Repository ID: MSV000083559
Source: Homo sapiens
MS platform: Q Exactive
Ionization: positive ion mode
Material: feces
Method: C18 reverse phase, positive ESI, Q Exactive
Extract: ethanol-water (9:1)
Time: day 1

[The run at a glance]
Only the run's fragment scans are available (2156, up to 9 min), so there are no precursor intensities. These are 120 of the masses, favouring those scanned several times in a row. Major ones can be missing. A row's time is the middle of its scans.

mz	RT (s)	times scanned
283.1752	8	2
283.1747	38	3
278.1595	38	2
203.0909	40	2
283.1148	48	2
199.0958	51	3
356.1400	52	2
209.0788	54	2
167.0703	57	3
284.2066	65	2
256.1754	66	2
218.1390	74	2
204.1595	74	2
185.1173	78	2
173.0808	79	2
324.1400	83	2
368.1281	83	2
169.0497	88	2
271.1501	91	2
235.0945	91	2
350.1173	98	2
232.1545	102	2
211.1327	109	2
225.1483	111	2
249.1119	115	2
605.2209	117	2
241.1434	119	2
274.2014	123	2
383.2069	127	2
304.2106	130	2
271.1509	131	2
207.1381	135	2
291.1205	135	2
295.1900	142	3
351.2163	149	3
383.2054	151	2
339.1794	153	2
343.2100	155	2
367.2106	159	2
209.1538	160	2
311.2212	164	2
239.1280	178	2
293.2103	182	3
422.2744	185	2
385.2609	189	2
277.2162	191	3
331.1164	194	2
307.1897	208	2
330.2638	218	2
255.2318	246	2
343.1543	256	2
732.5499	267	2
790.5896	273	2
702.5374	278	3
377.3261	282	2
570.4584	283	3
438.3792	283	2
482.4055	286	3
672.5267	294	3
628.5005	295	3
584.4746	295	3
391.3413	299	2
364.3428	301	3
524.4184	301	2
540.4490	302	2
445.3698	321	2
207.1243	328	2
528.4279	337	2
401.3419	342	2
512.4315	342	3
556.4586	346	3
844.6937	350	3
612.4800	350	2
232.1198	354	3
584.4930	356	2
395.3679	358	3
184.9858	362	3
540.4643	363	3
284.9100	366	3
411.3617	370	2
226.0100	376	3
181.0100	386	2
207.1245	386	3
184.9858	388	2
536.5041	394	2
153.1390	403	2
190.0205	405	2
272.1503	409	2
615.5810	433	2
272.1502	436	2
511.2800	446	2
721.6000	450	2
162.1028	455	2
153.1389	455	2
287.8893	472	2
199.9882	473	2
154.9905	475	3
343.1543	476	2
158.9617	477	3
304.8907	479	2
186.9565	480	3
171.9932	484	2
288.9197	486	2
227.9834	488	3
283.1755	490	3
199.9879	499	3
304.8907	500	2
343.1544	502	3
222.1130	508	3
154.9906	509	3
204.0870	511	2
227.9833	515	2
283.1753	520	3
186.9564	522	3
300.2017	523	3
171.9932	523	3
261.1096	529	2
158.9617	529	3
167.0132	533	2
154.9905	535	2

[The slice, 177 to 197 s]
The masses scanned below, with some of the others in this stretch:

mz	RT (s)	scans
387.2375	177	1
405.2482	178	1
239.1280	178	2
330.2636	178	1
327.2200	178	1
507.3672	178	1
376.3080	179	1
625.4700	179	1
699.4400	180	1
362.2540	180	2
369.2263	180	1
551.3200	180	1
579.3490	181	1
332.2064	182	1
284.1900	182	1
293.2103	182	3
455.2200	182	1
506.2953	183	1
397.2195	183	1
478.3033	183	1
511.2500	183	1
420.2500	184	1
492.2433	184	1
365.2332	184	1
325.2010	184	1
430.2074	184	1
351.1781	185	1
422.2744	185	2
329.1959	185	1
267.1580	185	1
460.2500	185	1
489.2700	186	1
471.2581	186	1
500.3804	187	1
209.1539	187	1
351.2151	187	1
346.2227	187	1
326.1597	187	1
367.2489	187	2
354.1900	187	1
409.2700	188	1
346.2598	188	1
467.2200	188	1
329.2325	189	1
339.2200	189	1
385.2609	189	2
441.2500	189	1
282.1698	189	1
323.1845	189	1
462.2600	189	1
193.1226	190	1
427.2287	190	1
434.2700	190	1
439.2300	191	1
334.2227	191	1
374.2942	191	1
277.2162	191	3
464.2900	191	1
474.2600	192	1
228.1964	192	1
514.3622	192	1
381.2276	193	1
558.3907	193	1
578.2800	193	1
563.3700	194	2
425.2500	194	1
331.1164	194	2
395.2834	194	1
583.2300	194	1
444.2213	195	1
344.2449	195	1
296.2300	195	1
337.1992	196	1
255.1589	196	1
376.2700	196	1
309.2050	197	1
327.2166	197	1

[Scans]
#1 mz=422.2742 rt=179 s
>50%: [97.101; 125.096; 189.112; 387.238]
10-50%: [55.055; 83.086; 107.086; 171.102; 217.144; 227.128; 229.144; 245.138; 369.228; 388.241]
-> Ion formula probably C20H40NO8+.
Assigned peaks:
  55.055 C4H7+
  83.086 C6H11+
  97.101 C7H13+
  107.086 C8H11+
  125.096 C8H13O+
  171.102 C9H15O3+
  189.112 C9H17O4+
  217.144 C11H21O4+
  227.128 C12H19O4+
  229.144 C12H21O4+
  245.138 C12H21O5+
  369.228 C20H33O6+ loss of 2 H2O + NH3
  387.238 C20H35O7+ loss of H2O + NH3

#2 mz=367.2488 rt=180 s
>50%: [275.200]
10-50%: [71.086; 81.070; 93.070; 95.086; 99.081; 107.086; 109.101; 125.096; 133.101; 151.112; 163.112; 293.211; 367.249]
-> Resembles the [M+H-H2O]+ spectrum of FA 18:2;O3 (m/z 311.2217); the precursor differs by +C3H4O. That gives C21H35O5+. The link is tentative.
Assigned peaks:
  81.070 C6H9+
  93.070 C7H9+
  95.086 C7H11+
  107.086 C8H11+
  109.101 C8H13+
  125.096 C8H13O+
  133.101 C10H13+
  151.112 C10H15O+
  163.112 C11H15O+
  275.200 C18H27O2+ loss of C3H8O3
  293.211 C18H29O3+ loss of C3H6O2
  367.249 precursor

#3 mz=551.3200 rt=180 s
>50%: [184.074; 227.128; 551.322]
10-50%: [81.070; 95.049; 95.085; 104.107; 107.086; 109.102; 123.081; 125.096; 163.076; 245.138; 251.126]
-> Small ions: 109.102 C8H13+, 107.086 C8H11+, 104.107 C5H14NO+, 95.085 C7H11+, 81.070 C6H9+. Often a marker: 104.107 (choline); isomers are possible.

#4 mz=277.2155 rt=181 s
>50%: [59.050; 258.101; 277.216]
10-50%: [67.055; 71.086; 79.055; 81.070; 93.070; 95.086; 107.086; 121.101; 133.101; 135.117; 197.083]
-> Ion formula C18H29O2+; adduct and structure open. (p = 0.98).
Assigned peaks:
  59.050 C3H7O+
  67.055 C5H7+
  71.086 C5H11+
  79.055 C6H7+
  81.070 C6H9+
  93.070 C7H9+
  95.086 C7H11+
  107.086 C8H11+
  121.101 C9H13+
  133.101 C10H13+
  135.117 C10H15+
  277.216 precursor

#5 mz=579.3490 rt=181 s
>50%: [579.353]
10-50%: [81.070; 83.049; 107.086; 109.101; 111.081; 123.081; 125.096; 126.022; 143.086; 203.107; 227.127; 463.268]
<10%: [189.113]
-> Formula candidates: C27H51N2O11+ 0.09. Small ions: 143.086 C11H11+, 123.081 C8H11O+, 109.101 C8H13+, 107.086 C8H11+, 81.070 C6H9+.

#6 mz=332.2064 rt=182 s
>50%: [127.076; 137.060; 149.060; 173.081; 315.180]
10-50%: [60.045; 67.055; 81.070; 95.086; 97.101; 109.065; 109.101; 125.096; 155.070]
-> Ion formula C16H30NO6+; adduct and structure open. (p = 0.98).
Assigned peaks:
  67.055 C5H7+
  81.070 C6H9+
  95.086 C7H11+
  97.101 C7H13+
  109.065 C7H9O+
  109.101 C8H13+
  125.096 C8H13O+
  127.076 C7H11O2+
  137.060 C8H9O2+
  149.060 C9H9O2+
  155.070 C8H11O3+
  173.081 C8H13O4+
  315.180 C16H27O6+ loss of NH3

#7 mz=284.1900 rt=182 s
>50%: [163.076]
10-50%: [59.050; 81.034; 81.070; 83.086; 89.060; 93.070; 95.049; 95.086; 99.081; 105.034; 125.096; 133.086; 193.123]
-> Small ions: 95.086 C7H11+, 93.070 C7H9+, 83.086 C6H11+, 81.070 C6H9+, 81.034 C5H5O+, 59.050 C3H7O+.

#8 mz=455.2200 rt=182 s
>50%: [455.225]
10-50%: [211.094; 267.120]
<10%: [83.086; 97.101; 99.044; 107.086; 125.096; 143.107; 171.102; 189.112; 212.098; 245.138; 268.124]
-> Small ions: 107.086 C8H11+, 97.101 C7H13+.

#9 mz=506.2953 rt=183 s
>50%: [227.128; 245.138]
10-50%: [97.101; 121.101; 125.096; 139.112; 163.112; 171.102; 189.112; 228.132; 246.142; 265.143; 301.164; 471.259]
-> Ion formula probably C24H44NO10+. (p = 0.88).
Assigned peaks:
  97.101 C7H13+
  121.101 C9H13+
  125.096 C8H13O+
  139.112 C9H15O+
  163.112 C11H15O+
  171.102 C9H15O3+
  189.112 C9H17O4+
  227.128 C12H19O4+
  245.138 C12H21O5+
  265.143 C15H21O4+
  301.164 C15H25O6+
  471.259 C24H39O9+ loss of H2O + NH3

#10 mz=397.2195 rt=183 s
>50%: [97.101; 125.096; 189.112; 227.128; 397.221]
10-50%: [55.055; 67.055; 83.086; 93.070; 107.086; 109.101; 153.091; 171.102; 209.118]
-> Ion formula probably C19H34NaO7+. This spectrum alone may not be enough to confirm it. (p = 0.68).
Assigned peaks:
  55.055 C4H7+
  67.055 C5H7+
  83.086 C6H11+
  93.070 C7H9+
  97.101 C7H13+
  107.086 C8H11+
  109.101 C8H13+
  125.096 C8H13O+
  153.091 C9H13O2+
  171.102 C9H15O3+
  189.112 C9H17O4+
  209.118 C12H17O3+
  227.128 C12H19O4+
  397.221 precursor

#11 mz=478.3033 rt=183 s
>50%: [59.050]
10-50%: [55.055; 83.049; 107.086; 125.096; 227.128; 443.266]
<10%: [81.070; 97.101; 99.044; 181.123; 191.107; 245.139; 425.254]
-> Likely formula C23H40O9 ([M+NH4]+, ion C23H44NO9+). (p = 0.86).
Assigned peaks:
  55.055 C4H7+
  59.050 C3H7O+
  81.070 C6H9+
  83.049 C5H7O+
  97.101 C7H13+
  99.044 C5H7O2+
  107.086 C8H11+
  125.096 C8H13O+
  181.123 C11H17O2+
  191.107 C12H15O2+
  227.128 C12H19O4+
  245.139 C12H21O5+
  425.254 C23H37O7+ loss of 2 H2O + NH3
  443.266 C23H39O8+ loss of H2O + NH3

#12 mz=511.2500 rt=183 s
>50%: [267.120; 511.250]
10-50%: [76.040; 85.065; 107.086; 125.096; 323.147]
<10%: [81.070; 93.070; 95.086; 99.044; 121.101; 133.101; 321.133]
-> Ion formula probably C24H40NaO10+. Another ion of the same compound would help confirm this. (p = 0.84).
Assigned peaks:
  81.070 C6H9+
  85.065 C5H9O+
  93.070 C7H9+
  95.086 C7H11+
  99.044 C5H7O2+
  107.086 C8H11+
  121.101 C9H13+
  125.096 C8H13O+
  133.101 C10H13+
  267.120 C12H20NaO5+
  323.147 C15H24NaO6+
  511.250 precursor

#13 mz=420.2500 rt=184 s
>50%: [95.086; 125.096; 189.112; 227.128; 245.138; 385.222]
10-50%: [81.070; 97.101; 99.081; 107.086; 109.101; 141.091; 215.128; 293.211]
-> Small ions: 109.101 C8H13+, 107.086 C8H11+, 97.101 C7H13+, 95.086 C7H11+, 81.070 C6H9+.

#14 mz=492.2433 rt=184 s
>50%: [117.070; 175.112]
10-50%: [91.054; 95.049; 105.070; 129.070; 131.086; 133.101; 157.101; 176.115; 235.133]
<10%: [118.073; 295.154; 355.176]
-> Likely formula C22H34O11 ([M+NH4]+, ion C22H38NO11+). (p = 0.88).
Assigned peaks:
  91.054 C7H7+
  95.049 C6H7O+
  105.070 C8H9+
  117.070 C9H9+
  129.070 C10H9+
  131.086 C10H11+
  133.101 C10H13+
  157.101 C12H13+
  175.112 C12H15O+
  235.133 C14H19O3+
  295.154 C16H23O5+
  355.176 C18H27O7+

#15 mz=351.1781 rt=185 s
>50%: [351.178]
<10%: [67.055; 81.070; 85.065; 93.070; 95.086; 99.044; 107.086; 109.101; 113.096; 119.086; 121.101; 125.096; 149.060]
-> Likely formula C17H28O6 ([M+Na]+, ion C17H28NaO6+). Another ion of the same compound would help confirm this. (p = 0.74).
Assigned peaks:
  67.055 C5H7+
  81.070 C6H9+
  85.065 C5H9O+
  93.070 C7H9+
  95.086 C7H11+
  99.044 C5H7O2+
  107.086 C8H11+
  109.101 C8H13+
  113.096 C7H13O+
  119.086 C9H11+
  121.101 C9H13+
  125.096 C8H13O+
  149.060 C9H9O2+
  351.178 precursor

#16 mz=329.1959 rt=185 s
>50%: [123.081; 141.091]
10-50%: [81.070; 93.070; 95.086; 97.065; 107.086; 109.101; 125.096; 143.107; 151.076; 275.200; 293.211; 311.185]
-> Appears at about the same time as scan 15, and together they fit one molecule, C17H28O6, as [M+Na]+ there and [M+H]+ here. The ion is then C17H29O6+.
Assigned peaks:
  81.070 C6H9+
  93.070 C7H9+
  95.086 C7H11+
  97.065 C6H9O+
  107.086 C8H11+
  109.101 C8H13+
  123.081 C8H11O+
  125.096 C8H13O+
  141.091 C8H13O2+
  143.107 C8H15O2+
  151.076 C9H11O2+
  311.185 C17H27O5+ loss of H2O

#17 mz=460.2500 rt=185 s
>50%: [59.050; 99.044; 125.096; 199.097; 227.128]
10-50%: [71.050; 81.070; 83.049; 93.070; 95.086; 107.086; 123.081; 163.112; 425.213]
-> Formula candidates: C29H34NO4+ 0.18. Precursor loses H2O + NH3 to 425.213. Small ions: 107.086 C8H11+, 95.086 C7H11+, 93.070 C7H9+, 81.070 C6H9+, 71.050 C4H7O+, 59.050 C3H7O+.

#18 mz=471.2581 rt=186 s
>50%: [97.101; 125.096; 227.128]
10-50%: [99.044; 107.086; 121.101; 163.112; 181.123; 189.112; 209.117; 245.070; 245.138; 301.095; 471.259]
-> Ion formula probably C24H39O9+. (p = 0.88).
Assigned peaks:
  97.101 C7H13+
  99.044 C5H7O2+
  107.086 C8H11+
  121.101 C9H13+
  125.096 C8H13O+
  163.112 C11H15O+
  181.123 C11H17O2+
  189.112 C9H17O4+
  209.117 C12H17O3+
  227.128 C12H19O4+
  245.138 C12H21O5+
  471.259 precursor

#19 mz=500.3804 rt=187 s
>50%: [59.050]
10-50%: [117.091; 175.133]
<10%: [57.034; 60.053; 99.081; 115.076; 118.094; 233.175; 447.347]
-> Likely PPG (8), CC(O)COC(C)COC(C)COC(C)COC(C)COC(C)COC(C)COC(C)CO (C24H50O9, [M+NH4]+). (p = 0.72). Class: Organooxygen compounds.
Possible structures for C24H50O9 [M+NH4]+ (probability):
  PPG (8), CC(O)COC(C)COC(C)COC(C)COC(C)COC(C)COC(C)COC(C)CO, p=72%
  CC(O)COC(C)COC(C)COC(C)COCC(C)OCC(C)OCC(C)OCC(C)O, p=6%
  none of these, p=22%
Assigned peaks:
  57.034 C3H5O+
  59.050 C3H7O+
  117.091 C6H13O2+
  175.133 C9H19O3+
  233.175 C12H25O4+

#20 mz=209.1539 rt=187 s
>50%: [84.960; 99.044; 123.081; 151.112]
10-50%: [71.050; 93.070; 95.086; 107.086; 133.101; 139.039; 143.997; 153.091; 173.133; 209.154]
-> Likely formula C13H20O2 ([M+H]+, ion C13H21O2+). (p = 0.77).
Possible structures for C13H20O2 [M+H]+ (probability):
  CC(=O)C=CC12OC1(C)CCCC2(C)C, p=11%
  3,5,5-trimethyl-4-(3-oxobutyl)cyclohex-2-en-1-one, CC(=O)CCC1C(C)=CC(=O)CC1(C)C, p=9%
  none of these, p=80%
Assigned peaks:
  71.050 C4H7O+
  93.070 C7H9+
  95.086 C7H11+
  99.044 C5H7O2+
  107.086 C8H11+
  123.081 C8H11O+ loss of C5H10O
  133.101 C10H13+ loss of C3H8O2
  151.112 C10H15O+ loss of C3H6O
  153.091 C9H13O2+ loss of C4H8
  173.133 C13H17+ loss of 2 H2O
  209.154 precursor

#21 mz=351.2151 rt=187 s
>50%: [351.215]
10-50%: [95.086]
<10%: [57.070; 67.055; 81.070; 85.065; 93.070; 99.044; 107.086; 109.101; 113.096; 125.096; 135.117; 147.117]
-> Ion formula probably C18H32NaO5+. (p = 0.56).
Assigned peaks:
  57.070 C4H9+
  67.055 C5H7+
  81.070 C6H9+
  85.065 C5H9O+
  93.070 C7H9+
  95.086 C7H11+
  99.044 C5H7O2+
  107.086 C8H11+
  109.101 C8H13+
  113.096 C7H13O+
  125.096 C8H13O+
  135.117 C10H15+
  147.117 C11H15+
  351.215 precursor

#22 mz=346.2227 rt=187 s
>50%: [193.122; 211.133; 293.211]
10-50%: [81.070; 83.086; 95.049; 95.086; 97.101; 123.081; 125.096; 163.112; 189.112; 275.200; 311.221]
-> Elutes with scan 15, and the two masses fit one molecule, C17H28O6, as [M+Na]+ there and [M+NH4]+ here. That would make the ion C17H32NO6+.
Assigned peaks:
  81.070 C6H9+
  83.086 C6H11+
  95.049 C6H7O+
  95.086 C7H11+
  97.101 C7H13+
  123.081 C8H11O+
  125.096 C8H13O+
  163.112 C11H15O+
  189.112 C9H17O4+
  211.133 C12H19O3+

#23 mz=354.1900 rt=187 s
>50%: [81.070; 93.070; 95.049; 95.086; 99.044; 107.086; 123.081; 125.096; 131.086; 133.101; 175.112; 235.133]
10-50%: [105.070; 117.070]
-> Ion formula C18H28NO6+; adduct and structure open. This scan alone may not settle the call. (p = 0.90).
Assigned peaks:
  81.070 C6H9+
  93.070 C7H9+
  95.049 C6H7O+
  95.086 C7H11+
  99.044 C5H7O2+
  105.070 C8H9+
  107.086 C8H11+
  117.070 C9H9+
  123.081 C8H11O+
  125.096 C8H13O+
  131.086 C10H11+
  133.101 C10H13+
  175.112 C12H15O+
  235.133 C14H19O3+

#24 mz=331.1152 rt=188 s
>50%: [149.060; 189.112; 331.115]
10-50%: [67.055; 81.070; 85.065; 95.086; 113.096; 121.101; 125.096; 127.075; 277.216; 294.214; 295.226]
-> Likely formula C16H20O6 ([M+Na]+, ion C16H20NaO6+). (p = 0.90). Class: Benzene and substituted derivatives. Another ion of the same compound would help confirm this.
Assigned peaks:
  67.055 C5H7+
  81.070 C6H9+
  85.065 C5H9O+
  95.086 C7H11+
  113.096 C7H13O+
  121.101 C9H13+
  125.096 C8H13O+
  127.075 C7H11O2+
  149.060 C9H9O2+
  189.112 C9H17O4+
  331.115 precursor

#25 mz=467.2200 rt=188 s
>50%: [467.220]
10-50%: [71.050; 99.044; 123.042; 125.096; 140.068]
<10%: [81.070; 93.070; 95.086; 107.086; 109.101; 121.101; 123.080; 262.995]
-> Small ions: 121.101 C9H13+, 109.101 C8H13+, 107.086 C8H11+, 95.086 C7H11+, 93.070 C7H9+, 81.070 C6H9+, 71.050 C4H7O+.

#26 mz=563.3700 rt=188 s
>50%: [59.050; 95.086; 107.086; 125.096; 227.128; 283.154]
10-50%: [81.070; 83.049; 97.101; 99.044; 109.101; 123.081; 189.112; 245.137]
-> Formula candidates: C31H51N2O7+ 0.28; C29H56O8P+ 0.24. Small ions: 109.101 C8H13+, 107.086 C8H11+, 97.101 C7H13+, 95.086 C7H11+, 83.049 C5H7O+, 81.070 C6H9+, 59.050 C3H7O+.

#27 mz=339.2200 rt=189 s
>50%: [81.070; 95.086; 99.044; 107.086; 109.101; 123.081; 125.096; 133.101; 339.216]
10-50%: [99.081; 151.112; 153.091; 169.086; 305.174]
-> Formula candidates: C16H35O5S+ 0.22. Small ions: 133.101 C10H13+, 109.101 C8H13+, 107.086 C8H11+, 95.086 C7H11+, 81.070 C6H9+.

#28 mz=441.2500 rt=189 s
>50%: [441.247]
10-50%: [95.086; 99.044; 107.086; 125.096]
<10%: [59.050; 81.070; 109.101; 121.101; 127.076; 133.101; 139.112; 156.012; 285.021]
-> Ion formula probably C23H37O8+. May be an in-source fragment. (p = 0.59).
Assigned peaks:
  59.050 C3H7O+
  81.070 C6H9+
  95.086 C7H11+
  99.044 C5H7O2+
  107.086 C8H11+
  109.101 C8H13+
  121.101 C9H13+
  125.096 C8H13O+
  127.076 C7H11O2+
  133.101 C10H13+
  139.112 C9H15O+
  441.247 precursor

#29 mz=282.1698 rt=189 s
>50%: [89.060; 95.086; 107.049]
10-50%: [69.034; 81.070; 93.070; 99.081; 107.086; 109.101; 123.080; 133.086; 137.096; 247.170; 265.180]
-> Likely formula C15H20O4 ([M+NH4]+, ion C15H24NO4+). (p = 0.75).
Assigned peaks:
  69.034 C4H5O+
  81.070 C6H9+
  93.070 C7H9+
  95.086 C7H11+
  99.081 C6H11O+
  107.049 C7H7O+
  107.086 C8H11+
  109.101 C8H13+
  123.080 C8H11O+
  137.096 C9H13O+

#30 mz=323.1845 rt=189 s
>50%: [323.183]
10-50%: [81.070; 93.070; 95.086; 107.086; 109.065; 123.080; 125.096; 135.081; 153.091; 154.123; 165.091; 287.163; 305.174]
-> Precursor loses H2O to 305.174, 2 H2O to 287.163. Small ions: 107.086 C8H11+, 95.086 C7H11+, 93.070 C7H9+, 81.070 C6H9+.

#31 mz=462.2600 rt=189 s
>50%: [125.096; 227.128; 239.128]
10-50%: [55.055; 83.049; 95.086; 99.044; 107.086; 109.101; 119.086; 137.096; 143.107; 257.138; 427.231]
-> Ion formula probably C22H37N3NaO6+. This spectrum alone may not be enough to confirm it. (p = 0.57).
Assigned peaks:
  55.055 C4H7+
  83.049 C5H7O+
  95.086 C7H11+
  99.044 C5H7O2+
  107.086 C8H11+
  109.101 C8H13+
  119.086 C9H11+
  125.096 C8H13O+
  137.096 C9H13O+
  143.107 C8H15O2+
  227.128 C12H19O4+
  239.128 C13H19O4+
  257.138 C13H21O5+

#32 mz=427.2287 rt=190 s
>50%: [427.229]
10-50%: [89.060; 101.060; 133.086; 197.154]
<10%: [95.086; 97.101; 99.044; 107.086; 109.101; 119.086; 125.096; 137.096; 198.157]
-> Likely formula C20H36O8 ([M+Na]+, ion C20H36NaO8+). Another ion of the same compound would help confirm this. (p = 0.87).
Assigned peaks:
  89.060 C4H9O2+
  95.086 C7H11+
  97.101 C7H13+
  99.044 C5H7O2+
  101.060 C5H9O2+
  107.086 C8H11+
  109.101 C8H13+
  119.086 C9H11+
  125.096 C8H13O+
  133.086 C6H13O3+
  137.096 C9H13O+
  197.154 C12H21O2+
  427.229 precursor

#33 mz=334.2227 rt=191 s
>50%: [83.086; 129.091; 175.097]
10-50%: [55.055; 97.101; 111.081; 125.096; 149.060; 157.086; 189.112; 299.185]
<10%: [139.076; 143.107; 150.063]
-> Likely formula C16H28O6 ([M+NH4]+, ion C16H32NO6+). (p = 0.99).
Assigned peaks:
  55.055 C4H7+
  83.086 C6H11+
  97.101 C7H13+
  111.081 C7H11O+
  125.096 C8H13O+
  129.091 C7H13O2+
  139.076 C8H11O2+
  143.107 C8H15O2+
  149.060 C9H9O2+
  157.086 C8H13O3+
  175.097 C8H15O4+
  189.112 C9H17O4+
  299.185 C16H27O5+ loss of H2O + NH3

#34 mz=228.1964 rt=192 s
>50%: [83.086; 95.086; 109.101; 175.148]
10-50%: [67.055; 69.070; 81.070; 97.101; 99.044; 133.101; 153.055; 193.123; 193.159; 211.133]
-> Ion formula C13H26NO2+; adduct and structure open. (p = 1.00). Class: Fatty Acyls.
Assigned peaks:
  67.055 C5H7+
  69.070 C5H9+
  81.070 C6H9+
  83.086 C6H11+
  95.086 C7H11+
  97.101 C7H13+
  99.044 C5H7O2+
  109.101 C8H13+
  133.101 C10H13+
  175.148 C13H19+ loss of 2 H2O + NH3
  193.159 C13H21O+ loss of H2O + NH3

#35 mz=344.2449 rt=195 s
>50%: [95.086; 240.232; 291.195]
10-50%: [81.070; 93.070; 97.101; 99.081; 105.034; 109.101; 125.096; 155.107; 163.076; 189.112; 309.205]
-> Ion formula C18H34NO5+; adduct and structure open. (p = 0.98).
Assigned peaks:
  81.070 C6H9+
  93.070 C7H9+
  95.086 C7H11+
  97.101 C7H13+
  99.081 C6H11O+
  105.034 C7H5O+
  109.101 C8H13+
  125.096 C8H13O+
  155.107 C9H15O2+
  163.076 C10H11O2+
  189.112 C9H17O4+
  240.232 C15H30NO+
  291.195 C18H27O3+ loss of 2 H2O + NH3
  309.205 C18H29O4+ loss of H2O + NH3

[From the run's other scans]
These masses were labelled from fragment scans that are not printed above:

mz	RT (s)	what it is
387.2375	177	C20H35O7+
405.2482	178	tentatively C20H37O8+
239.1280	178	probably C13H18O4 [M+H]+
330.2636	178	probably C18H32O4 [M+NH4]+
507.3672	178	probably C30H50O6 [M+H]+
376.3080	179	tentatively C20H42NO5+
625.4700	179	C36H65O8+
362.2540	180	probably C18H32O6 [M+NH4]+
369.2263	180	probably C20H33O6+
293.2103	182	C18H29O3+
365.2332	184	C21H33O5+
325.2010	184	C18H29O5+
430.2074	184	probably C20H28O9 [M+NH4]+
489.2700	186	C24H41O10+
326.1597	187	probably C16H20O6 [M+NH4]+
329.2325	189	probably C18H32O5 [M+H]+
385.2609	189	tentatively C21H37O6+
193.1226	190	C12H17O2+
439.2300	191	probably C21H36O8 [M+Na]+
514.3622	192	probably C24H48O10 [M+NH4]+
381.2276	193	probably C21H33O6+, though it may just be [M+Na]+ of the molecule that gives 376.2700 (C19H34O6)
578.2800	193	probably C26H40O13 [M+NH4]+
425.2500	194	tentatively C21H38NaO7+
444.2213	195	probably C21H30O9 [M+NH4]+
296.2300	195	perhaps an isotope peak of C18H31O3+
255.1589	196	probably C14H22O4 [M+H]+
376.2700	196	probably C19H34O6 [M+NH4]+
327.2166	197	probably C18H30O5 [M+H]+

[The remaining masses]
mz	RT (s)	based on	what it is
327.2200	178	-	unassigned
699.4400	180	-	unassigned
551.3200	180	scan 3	unassigned
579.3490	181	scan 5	unassigned
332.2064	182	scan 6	C16H30NO6+
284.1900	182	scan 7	unassigned
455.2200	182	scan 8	unassigned
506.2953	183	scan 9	tentatively C24H44NO10+
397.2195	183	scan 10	tentatively C19H34NaO7+
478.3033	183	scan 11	probably C23H40O9 [M+NH4]+
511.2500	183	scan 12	tentatively C24H40NaO10+
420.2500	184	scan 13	unassigned
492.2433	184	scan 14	probably C22H34O11 [M+NH4]+
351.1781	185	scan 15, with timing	probably [M+Na]+ of the molecule that gives 346.2227 (C17H28O6)
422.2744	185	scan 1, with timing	probably [M+NH4]+ of the molecule that gives 427.2287 (C20H36O8)
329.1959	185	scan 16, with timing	probably [M+H]+ of the molecule that gives 346.2227 (C17H28O6)
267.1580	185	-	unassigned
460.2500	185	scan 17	unassigned
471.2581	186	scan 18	tentatively C24H39O9+
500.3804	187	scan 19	likely PPG (8), C24H50O9 [M+NH4]+, usually a lab contaminant
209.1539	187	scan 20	probably C13H20O2 [M+H]+
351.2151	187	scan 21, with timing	probably [M+Na]+ of the molecule that gives 329.2325 (C18H32O5)
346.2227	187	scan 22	probably C17H28O6 [M+NH4]+
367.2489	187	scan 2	C21H35O5+
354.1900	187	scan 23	probably C18H28NO6+
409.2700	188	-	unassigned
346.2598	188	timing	probably [M+NH4]+ of the molecule that gives 329.2325 (C18H32O5)
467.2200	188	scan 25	unassigned
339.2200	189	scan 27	unassigned
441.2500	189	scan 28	tentatively C23H37O8+
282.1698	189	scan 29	probably C15H20O4 [M+NH4]+
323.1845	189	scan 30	unassigned
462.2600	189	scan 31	tentatively C22H37N3NaO6+
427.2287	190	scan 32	probably C20H36O8 [M+Na]+
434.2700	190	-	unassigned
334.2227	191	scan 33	probably C16H28O6 [M+NH4]+
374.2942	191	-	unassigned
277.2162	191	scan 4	C18H29O2+
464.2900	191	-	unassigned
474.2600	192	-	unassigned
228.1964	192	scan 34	C13H26NO2+
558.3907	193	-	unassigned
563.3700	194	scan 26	unassigned
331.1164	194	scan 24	probably C16H20O6 [M+Na]+
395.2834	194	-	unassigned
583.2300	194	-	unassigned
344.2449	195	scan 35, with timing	probably [M+NH4]+ of the molecule that gives 327.2166 (C18H30O5)
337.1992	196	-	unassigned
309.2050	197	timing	probably [M+H-H2O]+ of the molecule that gives 327.2166 (C18H30O5)

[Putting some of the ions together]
- At 187 s, 3 masses probably come from one molecule, C17H28O6: 346.2227 [M+NH4]+, 329.1959 [M+H]+ and 351.1781 [M+Na]+.
- At 189 s, 3 masses probably come from one molecule, C18H32O5: 329.2325 [M+H]+, 351.2151 [M+Na]+ and 346.2598 [M+NH4]+.
- At 190 s, 2 masses probably come from one molecule, C20H36O8: 427.2287 [M+Na]+ and 422.2744 [M+NH4]+.
- At 197 s, 3 masses probably come from one molecule, C18H30O5: 327.2166 [M+H]+, 344.2449 [M+NH4]+ and 309.2050 [M+H-H2O]+.